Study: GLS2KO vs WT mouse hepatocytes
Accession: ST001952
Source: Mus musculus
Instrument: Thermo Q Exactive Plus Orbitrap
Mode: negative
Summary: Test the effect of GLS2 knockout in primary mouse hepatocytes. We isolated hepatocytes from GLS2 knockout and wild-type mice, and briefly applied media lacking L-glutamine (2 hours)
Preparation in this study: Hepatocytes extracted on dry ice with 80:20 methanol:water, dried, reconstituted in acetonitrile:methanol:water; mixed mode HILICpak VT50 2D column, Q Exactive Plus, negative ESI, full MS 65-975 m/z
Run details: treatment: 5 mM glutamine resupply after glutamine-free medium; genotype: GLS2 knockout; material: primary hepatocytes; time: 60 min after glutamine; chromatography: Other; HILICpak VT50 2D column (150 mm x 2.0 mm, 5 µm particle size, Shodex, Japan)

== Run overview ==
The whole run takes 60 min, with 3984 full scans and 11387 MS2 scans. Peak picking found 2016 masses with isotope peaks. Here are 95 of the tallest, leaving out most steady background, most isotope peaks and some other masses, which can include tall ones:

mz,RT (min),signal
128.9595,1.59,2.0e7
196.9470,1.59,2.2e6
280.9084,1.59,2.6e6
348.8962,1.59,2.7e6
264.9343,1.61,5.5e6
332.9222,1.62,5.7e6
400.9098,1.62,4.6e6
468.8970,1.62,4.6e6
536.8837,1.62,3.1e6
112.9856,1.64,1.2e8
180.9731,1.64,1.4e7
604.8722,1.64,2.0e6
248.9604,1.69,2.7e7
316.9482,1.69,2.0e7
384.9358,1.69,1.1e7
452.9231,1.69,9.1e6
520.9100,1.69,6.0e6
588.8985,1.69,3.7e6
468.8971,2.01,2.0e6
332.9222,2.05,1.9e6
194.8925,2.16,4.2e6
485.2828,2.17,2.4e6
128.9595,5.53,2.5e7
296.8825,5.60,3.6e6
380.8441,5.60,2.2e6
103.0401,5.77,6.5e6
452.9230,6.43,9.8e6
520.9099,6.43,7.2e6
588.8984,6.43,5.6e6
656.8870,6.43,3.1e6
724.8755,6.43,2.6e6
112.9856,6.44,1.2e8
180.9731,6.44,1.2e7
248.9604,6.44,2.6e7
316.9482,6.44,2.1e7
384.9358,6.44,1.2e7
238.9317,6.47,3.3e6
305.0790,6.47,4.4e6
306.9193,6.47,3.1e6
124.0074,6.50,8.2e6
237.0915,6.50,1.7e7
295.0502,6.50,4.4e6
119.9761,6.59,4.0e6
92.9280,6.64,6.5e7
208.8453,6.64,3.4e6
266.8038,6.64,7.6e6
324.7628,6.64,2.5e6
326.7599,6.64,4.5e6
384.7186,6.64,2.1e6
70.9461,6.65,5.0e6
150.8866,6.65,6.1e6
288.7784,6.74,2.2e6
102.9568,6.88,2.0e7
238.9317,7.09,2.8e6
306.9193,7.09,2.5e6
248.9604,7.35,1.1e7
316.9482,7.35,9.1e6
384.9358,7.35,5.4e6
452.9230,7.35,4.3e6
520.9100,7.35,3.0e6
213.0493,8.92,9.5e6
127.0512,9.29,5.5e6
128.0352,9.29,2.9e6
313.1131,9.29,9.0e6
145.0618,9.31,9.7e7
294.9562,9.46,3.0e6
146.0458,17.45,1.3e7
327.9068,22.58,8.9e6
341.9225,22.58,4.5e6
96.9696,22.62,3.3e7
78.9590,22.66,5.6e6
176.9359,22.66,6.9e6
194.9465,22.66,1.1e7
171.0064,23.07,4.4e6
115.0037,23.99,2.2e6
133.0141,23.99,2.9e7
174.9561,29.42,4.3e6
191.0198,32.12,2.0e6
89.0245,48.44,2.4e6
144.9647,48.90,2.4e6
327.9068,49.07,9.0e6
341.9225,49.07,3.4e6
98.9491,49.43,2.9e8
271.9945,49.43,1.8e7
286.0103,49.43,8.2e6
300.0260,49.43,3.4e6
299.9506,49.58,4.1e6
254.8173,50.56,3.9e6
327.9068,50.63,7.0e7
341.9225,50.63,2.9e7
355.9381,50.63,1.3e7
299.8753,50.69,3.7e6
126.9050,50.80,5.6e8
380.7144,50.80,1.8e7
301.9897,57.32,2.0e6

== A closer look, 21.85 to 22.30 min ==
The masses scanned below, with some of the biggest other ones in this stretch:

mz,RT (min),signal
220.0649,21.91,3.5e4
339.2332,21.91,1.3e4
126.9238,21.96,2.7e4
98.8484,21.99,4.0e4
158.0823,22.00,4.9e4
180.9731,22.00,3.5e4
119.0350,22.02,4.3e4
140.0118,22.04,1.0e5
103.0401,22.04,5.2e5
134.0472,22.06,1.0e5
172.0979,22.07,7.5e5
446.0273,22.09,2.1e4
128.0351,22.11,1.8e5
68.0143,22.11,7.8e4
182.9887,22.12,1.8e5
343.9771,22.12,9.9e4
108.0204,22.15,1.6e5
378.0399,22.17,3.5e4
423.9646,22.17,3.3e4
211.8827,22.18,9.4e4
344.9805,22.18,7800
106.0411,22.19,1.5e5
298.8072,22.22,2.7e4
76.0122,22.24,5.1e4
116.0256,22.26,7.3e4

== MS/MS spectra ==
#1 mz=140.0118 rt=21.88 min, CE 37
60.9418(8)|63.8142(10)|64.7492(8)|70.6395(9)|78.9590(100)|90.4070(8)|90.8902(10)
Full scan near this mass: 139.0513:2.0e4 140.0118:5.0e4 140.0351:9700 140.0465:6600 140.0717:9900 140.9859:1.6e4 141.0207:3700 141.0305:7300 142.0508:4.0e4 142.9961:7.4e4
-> C2H7NO4P-; most likely C2H8NO4P as [M-H]-. No structure assigned. Estimated probability 0.98. Class: Organic phosphoric acids and derivatives.
Structure candidates for C2H8NO4P [M-H]-, most likely first:
- Ethanolamine phosphate, NCCOP(=O)(O)O (41%)
- [methoxy(methyl)amino]phosphonic acid, CON(C)P(=O)(O)O (6%)
- [(1r)-2-Amino-1-Hydroxyethyl]phosphonic Acid, NCC(O)P(=O)(O)O (4%)
- 1-aminoethyl dihydrogen phosphate, CC(N)OP(=O)(O)O (4%)
- none of these (45%)
Peaks:
- m/z 78.9590 O3P- loss of C2H7NO

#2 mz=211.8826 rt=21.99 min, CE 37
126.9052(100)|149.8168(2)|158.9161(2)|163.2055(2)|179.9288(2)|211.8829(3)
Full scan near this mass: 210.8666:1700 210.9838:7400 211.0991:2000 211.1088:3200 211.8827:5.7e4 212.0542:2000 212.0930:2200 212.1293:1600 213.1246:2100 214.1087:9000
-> Likely inorganic or metal-containing ion. Estimated probability 0.65.

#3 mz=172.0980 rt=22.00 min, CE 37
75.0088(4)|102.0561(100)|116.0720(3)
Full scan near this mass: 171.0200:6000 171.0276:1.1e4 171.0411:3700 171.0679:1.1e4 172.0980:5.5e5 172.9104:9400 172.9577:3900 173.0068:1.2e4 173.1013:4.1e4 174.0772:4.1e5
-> C8H14NO3-; most likely C8H15NO3 as [M-H]-. No structure assigned. Estimated probability 0.98.
Peaks:
- m/z 75.0088 C2H3O3- loss of C6H11N
- m/z 102.0561 C4H8NO2- loss of C4H6O

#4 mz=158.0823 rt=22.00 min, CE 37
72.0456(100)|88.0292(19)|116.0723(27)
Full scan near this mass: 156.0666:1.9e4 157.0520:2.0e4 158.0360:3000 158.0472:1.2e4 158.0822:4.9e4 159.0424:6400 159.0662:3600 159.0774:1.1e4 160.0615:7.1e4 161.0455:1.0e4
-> C7H12NO3-; most likely C7H13NO3 as [M-H]-. No structure assigned. Estimated probability 0.82.
Peaks:
- m/z 72.0456 C3H6NO- loss of C4H6O2
- m/z 116.0723 C5H10NO2- loss of C2H2O

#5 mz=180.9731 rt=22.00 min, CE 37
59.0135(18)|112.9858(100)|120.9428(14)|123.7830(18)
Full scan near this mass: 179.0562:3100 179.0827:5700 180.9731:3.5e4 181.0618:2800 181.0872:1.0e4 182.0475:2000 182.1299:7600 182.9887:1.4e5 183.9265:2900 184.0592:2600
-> Probably not a sample metabolite as such: salt cluster ion, C3H3O6Na2-. This scan alone may not settle the call. Estimated probability 0.95.

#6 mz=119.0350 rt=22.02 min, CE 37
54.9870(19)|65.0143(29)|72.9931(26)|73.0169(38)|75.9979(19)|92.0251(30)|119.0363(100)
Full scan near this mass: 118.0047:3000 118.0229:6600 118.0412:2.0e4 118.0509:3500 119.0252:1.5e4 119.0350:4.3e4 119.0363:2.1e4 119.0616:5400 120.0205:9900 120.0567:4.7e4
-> The ion is C4H7O4-.

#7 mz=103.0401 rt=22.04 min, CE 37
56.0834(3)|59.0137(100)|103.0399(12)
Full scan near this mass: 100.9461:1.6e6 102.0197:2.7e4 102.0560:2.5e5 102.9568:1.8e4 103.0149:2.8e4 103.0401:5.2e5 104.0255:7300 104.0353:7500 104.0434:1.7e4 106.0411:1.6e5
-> The ion is C4H7O3-. This scan alone may not settle the call. Estimated probability 0.98.
Peaks:
- m/z 59.0137 C2H3O2- loss of C2H4O
- m/z 103.0399 C4H7O3- precursor

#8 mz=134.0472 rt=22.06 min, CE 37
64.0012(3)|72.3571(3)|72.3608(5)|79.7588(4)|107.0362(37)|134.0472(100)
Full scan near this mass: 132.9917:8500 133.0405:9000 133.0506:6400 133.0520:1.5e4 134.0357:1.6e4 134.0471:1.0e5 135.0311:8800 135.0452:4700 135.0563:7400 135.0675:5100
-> The ion is C5H4N5-. This scan alone may not settle the call. Estimated probability 0.98.
Peaks:
- m/z 107.0362 C4H3N4- loss of HCN
- m/z 134.0472 C5H4N5- precursor

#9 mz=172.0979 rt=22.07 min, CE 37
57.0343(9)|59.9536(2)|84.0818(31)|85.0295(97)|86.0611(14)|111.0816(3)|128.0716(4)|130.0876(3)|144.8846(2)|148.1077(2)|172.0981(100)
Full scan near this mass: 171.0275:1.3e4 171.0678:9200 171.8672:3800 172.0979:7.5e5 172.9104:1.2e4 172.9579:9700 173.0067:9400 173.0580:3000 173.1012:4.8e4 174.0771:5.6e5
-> C8H14NO3-; most likely C8H15NO3 as [M-H]-. No structure assigned. Estimated probability 0.99.
Structure candidates for C8H15NO3 [M-H]-, most likely first:
- CC(C)(C(=O)O)N1CCOCC1 (33%)
- none of these (67%)
Peaks:
- m/z 57.0343 C3H5O-
- m/z 84.0818 C5H10N- loss of C3H4O3
- m/z 85.0295 C4H5O2- loss of C4H9NO
- m/z 86.0611 C4H8NO- loss of C4H6O2
- m/z 172.0981 C8H14NO3- precursor

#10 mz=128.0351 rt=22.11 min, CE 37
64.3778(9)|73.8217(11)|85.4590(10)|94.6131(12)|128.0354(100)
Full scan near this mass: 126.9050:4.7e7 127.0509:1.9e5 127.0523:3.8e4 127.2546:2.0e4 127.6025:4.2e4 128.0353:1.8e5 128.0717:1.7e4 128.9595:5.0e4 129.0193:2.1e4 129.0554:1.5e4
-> The ion is C5H6NO3-. This scan alone may not settle the call.

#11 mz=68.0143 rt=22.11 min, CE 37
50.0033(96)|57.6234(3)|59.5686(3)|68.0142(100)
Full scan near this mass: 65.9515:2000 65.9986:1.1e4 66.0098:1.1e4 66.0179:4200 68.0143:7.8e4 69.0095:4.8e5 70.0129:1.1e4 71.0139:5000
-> The ion is C3H2NO-. Another ion of the same compound would help confirm this. Estimated probability 0.93.
Peaks:
- m/z 50.0033 C3N- loss of H2O
- m/z 68.0142 C3H2NO- precursor

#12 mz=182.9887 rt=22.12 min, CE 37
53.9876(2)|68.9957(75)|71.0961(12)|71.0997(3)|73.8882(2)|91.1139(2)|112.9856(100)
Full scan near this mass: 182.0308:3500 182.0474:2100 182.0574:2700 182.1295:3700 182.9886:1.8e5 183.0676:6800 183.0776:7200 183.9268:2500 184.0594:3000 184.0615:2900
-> The ion is C3HF6O2-. This scan alone may not settle the call. Estimated probability 0.98.
Peaks:
- m/z 68.9957 CF3-
- m/z 112.9856 C2F3O2- loss of CHF3

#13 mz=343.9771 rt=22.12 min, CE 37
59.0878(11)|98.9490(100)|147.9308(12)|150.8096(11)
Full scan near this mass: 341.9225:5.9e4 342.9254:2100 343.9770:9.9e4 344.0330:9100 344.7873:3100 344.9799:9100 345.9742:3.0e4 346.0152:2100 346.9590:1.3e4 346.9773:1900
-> Likely inorganic or metal-containing ion. Estimated probability 0.65.

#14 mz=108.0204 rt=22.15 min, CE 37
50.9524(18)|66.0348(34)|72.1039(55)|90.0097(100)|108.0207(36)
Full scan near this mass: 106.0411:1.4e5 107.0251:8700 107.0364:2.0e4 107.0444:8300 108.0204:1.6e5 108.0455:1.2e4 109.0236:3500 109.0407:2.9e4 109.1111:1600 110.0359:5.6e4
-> C4H2N3O-; most likely C4H3N3O as [M-H]-. No structure assigned.

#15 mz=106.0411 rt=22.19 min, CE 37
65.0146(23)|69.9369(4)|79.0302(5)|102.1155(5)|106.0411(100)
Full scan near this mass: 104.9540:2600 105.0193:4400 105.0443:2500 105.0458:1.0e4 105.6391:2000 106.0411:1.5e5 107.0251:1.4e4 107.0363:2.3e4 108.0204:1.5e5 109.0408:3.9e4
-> The ion is C5H4N3-. Estimated probability 0.99.
Peaks:
- m/z 65.0146 C3HN2- loss of C2H3N
- m/z 79.0302 C4H3N2- loss of HCN
- m/z 106.0411 C5H4N3- precursor

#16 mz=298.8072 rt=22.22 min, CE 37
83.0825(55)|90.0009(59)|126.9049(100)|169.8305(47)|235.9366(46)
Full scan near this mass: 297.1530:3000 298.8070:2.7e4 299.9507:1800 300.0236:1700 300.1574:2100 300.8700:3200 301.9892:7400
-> Likely inorganic or metal-containing ion. Estimated probability 0.65.

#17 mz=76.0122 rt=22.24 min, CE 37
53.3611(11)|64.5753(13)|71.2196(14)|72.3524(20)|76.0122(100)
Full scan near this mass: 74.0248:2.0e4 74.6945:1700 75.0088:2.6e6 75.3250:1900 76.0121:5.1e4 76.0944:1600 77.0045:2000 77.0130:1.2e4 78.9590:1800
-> The ion is C2H3O3-. The selected precursor is its M+1 isotope peak.

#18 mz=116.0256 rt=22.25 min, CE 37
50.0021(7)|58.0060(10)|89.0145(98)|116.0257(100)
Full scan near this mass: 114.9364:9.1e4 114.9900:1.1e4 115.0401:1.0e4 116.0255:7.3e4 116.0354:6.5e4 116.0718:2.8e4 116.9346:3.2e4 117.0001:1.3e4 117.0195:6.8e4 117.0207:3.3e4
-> C6H2N3-; most likely C6H3N3 as [M-H]-. No structure assigned. Estimated probability 0.88. The spectrum may be mixed.

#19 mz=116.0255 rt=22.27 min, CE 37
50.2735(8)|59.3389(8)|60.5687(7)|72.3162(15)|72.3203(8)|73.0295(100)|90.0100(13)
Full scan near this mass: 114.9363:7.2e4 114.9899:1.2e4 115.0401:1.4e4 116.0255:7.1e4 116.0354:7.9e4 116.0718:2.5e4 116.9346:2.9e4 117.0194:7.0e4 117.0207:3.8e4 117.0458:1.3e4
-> The ion is C6H2N3-. This scan alone may not settle the call. Much of the strong signal is not assigned to this ion. The spectrum may be mixed.

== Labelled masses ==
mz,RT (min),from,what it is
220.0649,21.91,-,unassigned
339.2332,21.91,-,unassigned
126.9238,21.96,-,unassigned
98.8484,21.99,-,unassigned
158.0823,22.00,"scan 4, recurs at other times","probably C7H13NO3 [M-H]- (perhaps background, or a peak's tail)"
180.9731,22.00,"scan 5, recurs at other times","probably a salt cluster ion (perhaps background, or a peak's tail)"
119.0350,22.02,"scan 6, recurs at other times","probably C4H7O4- (perhaps background, or a peak's tail)"
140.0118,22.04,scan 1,probably C2H8NO4P [M-H]-
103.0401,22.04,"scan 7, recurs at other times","probably C4H7O3- (perhaps background, or a peak's tail)"
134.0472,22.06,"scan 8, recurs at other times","probably C5H4N5- (perhaps background, or a peak's tail)"
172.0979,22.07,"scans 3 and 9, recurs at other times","probably C8H15NO3 [M-H]- (perhaps background, or a peak's tail)"
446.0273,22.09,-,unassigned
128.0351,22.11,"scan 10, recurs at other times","probably C5H6NO3- (perhaps background, or a peak's tail)"
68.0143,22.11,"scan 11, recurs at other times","probably C3H2NO- (perhaps background, or a peak's tail)"
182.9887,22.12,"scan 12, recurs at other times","probably C3HF6O2- (perhaps background, or a peak's tail)"
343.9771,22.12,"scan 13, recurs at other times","probably an inorganic or metal-containing ion (perhaps background, or a peak's tail)"
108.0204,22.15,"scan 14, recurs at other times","probably C4H3N3O [M-H]- (perhaps background, or a peak's tail)"
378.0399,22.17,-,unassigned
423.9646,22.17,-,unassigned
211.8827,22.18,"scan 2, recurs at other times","probably an inorganic or metal-containing ion (perhaps background, or a peak's tail)"
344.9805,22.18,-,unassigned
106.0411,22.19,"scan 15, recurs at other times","C5H4N3- (perhaps background, or a peak's tail)"
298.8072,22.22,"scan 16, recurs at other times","probably an inorganic or metal-containing ion (perhaps background, or a peak's tail)"
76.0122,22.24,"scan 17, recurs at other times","perhaps an isotope peak of C2H3O3- (perhaps background, or a peak's tail)"
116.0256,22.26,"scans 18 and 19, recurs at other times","probably C6H3N3 [M-H]- (the spectrum may be mixed) (perhaps background, or a peak's tail)"